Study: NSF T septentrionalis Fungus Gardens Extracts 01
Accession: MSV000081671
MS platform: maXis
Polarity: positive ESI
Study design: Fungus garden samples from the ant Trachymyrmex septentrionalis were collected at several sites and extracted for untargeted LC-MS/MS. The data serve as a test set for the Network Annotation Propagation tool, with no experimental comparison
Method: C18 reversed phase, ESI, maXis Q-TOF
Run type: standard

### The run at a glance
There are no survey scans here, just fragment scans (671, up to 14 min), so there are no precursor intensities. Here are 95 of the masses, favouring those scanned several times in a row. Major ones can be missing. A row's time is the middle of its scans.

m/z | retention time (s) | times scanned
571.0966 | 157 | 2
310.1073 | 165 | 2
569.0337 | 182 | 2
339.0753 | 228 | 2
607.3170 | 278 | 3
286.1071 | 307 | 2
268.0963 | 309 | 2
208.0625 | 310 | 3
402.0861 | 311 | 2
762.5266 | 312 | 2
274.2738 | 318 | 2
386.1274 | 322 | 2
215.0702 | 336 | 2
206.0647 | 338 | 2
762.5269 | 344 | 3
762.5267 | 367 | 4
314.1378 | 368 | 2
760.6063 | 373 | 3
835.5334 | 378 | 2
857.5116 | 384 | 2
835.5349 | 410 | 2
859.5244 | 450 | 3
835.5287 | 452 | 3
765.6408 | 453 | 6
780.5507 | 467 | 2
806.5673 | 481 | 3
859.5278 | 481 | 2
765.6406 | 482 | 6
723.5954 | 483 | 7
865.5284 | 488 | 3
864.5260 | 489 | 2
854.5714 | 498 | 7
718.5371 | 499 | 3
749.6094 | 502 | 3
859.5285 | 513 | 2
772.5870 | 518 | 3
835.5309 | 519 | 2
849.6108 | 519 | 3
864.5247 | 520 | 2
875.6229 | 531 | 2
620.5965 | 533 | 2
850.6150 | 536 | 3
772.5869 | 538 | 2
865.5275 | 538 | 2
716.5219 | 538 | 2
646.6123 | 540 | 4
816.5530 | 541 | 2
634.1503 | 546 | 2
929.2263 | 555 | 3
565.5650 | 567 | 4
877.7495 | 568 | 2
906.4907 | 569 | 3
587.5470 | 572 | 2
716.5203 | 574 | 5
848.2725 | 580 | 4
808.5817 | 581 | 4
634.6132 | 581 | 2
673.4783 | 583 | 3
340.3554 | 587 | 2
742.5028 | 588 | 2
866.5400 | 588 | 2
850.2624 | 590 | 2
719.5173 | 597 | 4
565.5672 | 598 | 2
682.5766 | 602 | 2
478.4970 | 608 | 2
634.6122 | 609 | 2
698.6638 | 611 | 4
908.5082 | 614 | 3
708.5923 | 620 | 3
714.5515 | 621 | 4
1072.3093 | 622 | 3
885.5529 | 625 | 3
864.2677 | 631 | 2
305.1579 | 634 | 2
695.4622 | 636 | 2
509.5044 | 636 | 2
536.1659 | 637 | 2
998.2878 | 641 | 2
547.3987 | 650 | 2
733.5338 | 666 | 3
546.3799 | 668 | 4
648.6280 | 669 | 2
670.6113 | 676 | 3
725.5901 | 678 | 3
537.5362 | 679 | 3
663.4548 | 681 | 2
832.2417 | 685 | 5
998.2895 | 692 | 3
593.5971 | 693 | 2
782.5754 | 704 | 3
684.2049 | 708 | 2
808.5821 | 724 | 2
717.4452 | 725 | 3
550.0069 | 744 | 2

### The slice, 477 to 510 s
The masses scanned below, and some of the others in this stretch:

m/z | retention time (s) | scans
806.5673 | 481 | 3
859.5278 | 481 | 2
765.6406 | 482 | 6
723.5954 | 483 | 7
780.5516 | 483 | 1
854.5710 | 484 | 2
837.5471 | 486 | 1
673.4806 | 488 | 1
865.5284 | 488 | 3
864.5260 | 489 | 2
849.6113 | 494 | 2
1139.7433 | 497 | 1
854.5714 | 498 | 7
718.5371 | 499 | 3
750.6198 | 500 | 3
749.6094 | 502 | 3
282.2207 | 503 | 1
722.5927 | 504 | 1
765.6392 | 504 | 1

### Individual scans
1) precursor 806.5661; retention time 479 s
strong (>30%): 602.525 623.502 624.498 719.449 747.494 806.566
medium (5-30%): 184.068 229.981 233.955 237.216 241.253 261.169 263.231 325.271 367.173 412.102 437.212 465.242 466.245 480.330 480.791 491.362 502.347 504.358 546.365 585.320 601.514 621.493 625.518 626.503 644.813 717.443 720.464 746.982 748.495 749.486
Best ion formula, uncertain: C44H82NNaO8P+. Estimated probability 0.70. Class: Glycerophospholipids.
Peak assignments: 229.981 C5H6NNaO6P+ | 241.253 C16H33O+ | 261.169 C13H25O5+ | 325.271 C18H38NaO3+ | 491.362 C28H53NaO3P+ | 601.514 C37H70NaO4+ | 747.494 C41H73NaO8P+ | 806.566 C44H82NNaO8P+ precursor

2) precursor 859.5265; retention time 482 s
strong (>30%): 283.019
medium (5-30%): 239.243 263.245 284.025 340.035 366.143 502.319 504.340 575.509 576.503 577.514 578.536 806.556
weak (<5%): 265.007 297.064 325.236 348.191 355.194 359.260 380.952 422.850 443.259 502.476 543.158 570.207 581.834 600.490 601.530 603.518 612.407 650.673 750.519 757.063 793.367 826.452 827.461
Probably PI 34:1, C43H81O13P, as [M+Na]+. This scan alone may not settle the call. Estimated probability 0.77.
Peak assignments: 283.019 C6H13NaO9P+ | 355.194 C15H31O9+ | 577.514 C35H70NaO4+

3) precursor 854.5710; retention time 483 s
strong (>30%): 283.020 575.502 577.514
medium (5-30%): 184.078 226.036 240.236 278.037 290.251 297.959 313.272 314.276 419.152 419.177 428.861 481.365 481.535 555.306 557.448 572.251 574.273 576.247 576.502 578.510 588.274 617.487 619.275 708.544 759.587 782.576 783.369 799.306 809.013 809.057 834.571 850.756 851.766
Elutes with scan 2, and together they fit one molecule, C43H81O13P, as [M+Na]+ there and [M+NH4]+ here. Fragments are those of a phosphatidylinositol. Mass fits PI 34:1, C43H81O13P, as [M+NH4]+.
Peak assignments: 297.959 C6H5NO11P+ | 481.365 C25H54O6P+ | 481.535 C33H69O+ | 575.502 C37H67O4+ | 617.487 C35H70O6P+

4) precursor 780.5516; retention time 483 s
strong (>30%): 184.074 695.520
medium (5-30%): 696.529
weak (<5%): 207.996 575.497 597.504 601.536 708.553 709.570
phosphatidylcholine; PC 36:5; C44H78NO8P; [M+H]+.
Peak assignments: 184.074 C5H15NO4P+ | 696.529 C40H75NO6P+

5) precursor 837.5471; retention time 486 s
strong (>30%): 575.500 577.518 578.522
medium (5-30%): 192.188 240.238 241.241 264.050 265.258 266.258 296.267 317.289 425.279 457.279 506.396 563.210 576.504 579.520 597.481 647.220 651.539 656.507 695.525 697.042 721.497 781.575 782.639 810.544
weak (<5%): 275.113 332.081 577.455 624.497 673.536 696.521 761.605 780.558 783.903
C43H82O13P+; most likely C43H81O13P as [M+H]+. No structure assigned. Estimated probability 0.81. Class: Glycerophospholipids.
Peak assignments: 275.113 C12H19O7+ | 425.279 C24H42O4P+ | 457.279 C24H41O8+ | 575.500 C37H67O4+ | 577.518 C37H69O4+ | 651.539 C36H75O9+ | 673.536 C42H73O6+ | 695.525 C37H76O9P+

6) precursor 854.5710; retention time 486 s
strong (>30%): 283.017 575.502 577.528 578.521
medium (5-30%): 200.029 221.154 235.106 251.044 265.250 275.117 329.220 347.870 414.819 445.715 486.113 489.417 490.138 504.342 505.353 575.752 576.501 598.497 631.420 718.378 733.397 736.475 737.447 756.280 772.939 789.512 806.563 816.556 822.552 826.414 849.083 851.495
Appears at about the same time as scan 2, and the two masses fit one molecule, C43H81O13P, as [M+Na]+ there and [M+NH4]+ here. The ion is then C43H85NO13P+.

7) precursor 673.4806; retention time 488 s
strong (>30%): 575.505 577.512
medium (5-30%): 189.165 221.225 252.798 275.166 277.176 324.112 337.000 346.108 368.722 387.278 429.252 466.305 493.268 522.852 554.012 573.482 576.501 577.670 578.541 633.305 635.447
C37H70O8P+; most likely C37H69O8P as [M+H]+. No structure assigned.

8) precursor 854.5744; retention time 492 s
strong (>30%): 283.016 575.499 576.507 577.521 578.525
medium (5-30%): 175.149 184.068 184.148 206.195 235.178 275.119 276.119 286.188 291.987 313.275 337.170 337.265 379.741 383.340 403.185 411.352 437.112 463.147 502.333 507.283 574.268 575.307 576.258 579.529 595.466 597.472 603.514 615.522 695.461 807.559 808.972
Best ion formula, uncertain: C43H85NO13P+.

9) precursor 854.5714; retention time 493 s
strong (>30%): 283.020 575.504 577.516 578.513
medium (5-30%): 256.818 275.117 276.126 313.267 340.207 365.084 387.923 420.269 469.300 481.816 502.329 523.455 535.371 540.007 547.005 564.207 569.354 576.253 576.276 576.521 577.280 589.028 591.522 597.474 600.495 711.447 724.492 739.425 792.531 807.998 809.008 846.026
Best ion formula, uncertain: C43H85NO13P+. This scan alone may not settle the call. Estimated probability 0.72.
Peak assignments: 283.020 C8H12O9P+ | 365.084 C10H22O12P+ | 420.269 C31H34N+ | 502.329 C26H49NO6P+ | 575.504 C37H67O4+ | 576.276 C23H47NO13P+ | 576.521 C33H70NO6+ | 577.516 C37H69O4+ | 578.513 C36H68NO4+ | 591.522 C37H69NO4+• | 597.474 C35H65O7+ | 711.447 C35H68O12P+ | 724.492 C40H71NO8P+

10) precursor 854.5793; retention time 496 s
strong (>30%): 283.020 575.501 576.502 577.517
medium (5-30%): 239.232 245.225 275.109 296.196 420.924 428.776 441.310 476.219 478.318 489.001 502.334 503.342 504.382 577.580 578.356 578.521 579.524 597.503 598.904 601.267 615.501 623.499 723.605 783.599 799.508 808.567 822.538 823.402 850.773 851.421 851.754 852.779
Fragments are those of a phosphatidylinositol. Mass fits PI 34:1, C43H81O13P, as [M+NH4]+.
Peak assignments: 441.310 C24H43NO6+• | 504.382 C27H55NO5P+ | 575.501 C37H67O4+ | 577.517 C37H69O4+ | 623.499 C34H72O7P+ | 808.567 C42H83NO11P+

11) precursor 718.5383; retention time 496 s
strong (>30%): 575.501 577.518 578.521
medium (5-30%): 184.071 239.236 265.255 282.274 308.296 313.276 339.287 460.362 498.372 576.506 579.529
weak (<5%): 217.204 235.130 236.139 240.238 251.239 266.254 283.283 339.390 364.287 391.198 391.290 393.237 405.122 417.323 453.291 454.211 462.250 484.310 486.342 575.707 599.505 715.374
Ion formula C39H77NO8P+; adduct and structure open. Estimated probability 1.00. Class: Glycerophospholipids.
Peak assignments: 239.236 C16H31O+ | 498.372 C28H53NO4P+ | 575.501 C37H67O4+ | 577.518 C37H69O4+

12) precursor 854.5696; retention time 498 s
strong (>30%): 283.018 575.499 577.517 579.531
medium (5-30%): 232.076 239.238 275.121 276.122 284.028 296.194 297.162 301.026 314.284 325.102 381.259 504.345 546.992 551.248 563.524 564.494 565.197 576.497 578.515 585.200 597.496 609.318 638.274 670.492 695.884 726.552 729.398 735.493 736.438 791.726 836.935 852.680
Best ion formula, uncertain: C43H83NO13P+. What was isolated is the M+2 isotope of that ion.

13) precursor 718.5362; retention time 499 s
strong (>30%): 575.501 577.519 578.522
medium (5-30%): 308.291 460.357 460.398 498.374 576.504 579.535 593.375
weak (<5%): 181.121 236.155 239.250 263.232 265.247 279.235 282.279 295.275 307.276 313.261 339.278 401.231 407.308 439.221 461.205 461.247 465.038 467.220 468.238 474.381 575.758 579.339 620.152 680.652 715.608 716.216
PE 34:1, C39H76NO8P, [M+H]+; phosphatidylethanolamine by its class-specific fragments.
Peak assignments: 282.279 C18H36NO+ | 460.398 C26H54NO5+ | 575.501 C37H67O4+ | 577.519 C37H69O4+ | 579.535 C37H71O4+

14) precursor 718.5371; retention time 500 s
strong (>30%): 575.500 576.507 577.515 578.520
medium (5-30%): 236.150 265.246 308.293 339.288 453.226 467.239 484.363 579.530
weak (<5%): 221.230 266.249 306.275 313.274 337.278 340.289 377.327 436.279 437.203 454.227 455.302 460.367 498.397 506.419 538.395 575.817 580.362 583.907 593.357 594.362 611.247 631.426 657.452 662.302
Fragments are those of a phosphatidylethanolamine. Mass fits PE 34:1, C39H76NO8P, as [M+H]+.
Peak assignments: 236.150 C10H22NO5+ | 339.288 C21H39O3+

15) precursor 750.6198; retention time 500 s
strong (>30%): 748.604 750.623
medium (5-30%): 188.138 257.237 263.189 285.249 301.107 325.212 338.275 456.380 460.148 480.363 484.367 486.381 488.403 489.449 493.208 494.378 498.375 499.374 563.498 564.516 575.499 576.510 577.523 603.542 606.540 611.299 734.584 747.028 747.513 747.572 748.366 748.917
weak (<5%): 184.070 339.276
Best ion formula, uncertain: C45H84NO7+. This scan alone may not settle the call.

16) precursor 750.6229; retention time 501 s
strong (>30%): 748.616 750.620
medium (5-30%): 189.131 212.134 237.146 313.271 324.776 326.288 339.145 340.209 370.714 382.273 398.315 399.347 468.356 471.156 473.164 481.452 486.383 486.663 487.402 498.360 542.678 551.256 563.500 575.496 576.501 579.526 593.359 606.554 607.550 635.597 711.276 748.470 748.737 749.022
Best ion formula, uncertain: C45H84NO7+.

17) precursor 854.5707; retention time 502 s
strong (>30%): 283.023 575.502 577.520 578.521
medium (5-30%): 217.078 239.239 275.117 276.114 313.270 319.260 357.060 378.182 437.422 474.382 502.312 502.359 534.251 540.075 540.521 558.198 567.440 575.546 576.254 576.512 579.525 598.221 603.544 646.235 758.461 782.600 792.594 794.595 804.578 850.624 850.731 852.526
Fragments are those of a phosphatidylinositol. Mass fits PI 34:1, C43H81O13P, as [M+NH4]+.
Peak assignments: 378.182 C20H29NO4P+ | 502.312 C22H49NO9P+ | 567.440 C30H64O7P+ | 575.502 C37H67O4+ | 577.520 C37H69O4+ | 603.544 C36H76O4P+

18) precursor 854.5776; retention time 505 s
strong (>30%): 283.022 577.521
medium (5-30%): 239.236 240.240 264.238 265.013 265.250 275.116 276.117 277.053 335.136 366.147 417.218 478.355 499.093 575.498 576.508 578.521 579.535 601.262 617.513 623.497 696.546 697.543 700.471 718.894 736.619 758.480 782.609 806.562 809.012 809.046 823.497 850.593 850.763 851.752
Formula only (level 4): ion C43H85NO13P+; adduct uncertain.
Peak assignments: 239.236 C16H31O+ | 275.116 C15H17NO4+• | 283.022 C8H12O9P+ | 417.218 C24H34O4P+ | 576.508 C37H68O4+• | 579.535 C37H71O4+ | 758.480 C36H73NO13P+

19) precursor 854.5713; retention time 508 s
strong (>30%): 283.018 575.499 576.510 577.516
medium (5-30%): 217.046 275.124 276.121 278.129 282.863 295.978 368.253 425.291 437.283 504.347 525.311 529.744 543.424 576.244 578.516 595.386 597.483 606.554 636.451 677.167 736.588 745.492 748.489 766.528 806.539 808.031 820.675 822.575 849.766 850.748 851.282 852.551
Best ion formula, uncertain: C43H85NO13P+. Another ion of the same compound would help confirm this.

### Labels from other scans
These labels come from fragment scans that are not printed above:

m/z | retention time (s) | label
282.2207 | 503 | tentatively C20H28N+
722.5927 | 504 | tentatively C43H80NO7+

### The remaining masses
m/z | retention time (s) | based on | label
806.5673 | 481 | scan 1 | tentatively C44H82NNaO8P+
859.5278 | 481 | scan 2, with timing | probably [M+Na]+ of the molecule that gives 854.5710 (PI 34:1)
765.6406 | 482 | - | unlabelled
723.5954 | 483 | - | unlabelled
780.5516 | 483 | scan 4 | PC 36:5, C44H78NO8P [M+H]+
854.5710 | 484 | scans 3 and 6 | PI 34:1, C43H81O13P [M+NH4]+
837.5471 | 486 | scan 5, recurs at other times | probably C43H81O13P [M+H]+ (perhaps background, or a peak's tail)
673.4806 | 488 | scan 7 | probably C37H69O8P [M+H]+
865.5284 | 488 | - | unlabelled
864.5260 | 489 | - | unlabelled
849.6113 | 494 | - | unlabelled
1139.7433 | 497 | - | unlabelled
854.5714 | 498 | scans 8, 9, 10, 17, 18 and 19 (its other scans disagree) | PI 34:1, C43H81O13P [M+NH4]+
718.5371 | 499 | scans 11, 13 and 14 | PE 34:1, C39H76NO8P [M+H]+
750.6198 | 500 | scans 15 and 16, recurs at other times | tentatively C45H84NO7+ (perhaps background, or a peak's tail)
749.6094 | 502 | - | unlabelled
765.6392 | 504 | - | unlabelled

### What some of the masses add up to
- At 484 s, 2 masses probably come from one molecule, PI 34:1 (C43H81O13P): 854.5710 [M+NH4]+ and 859.5278 [M+Na]+.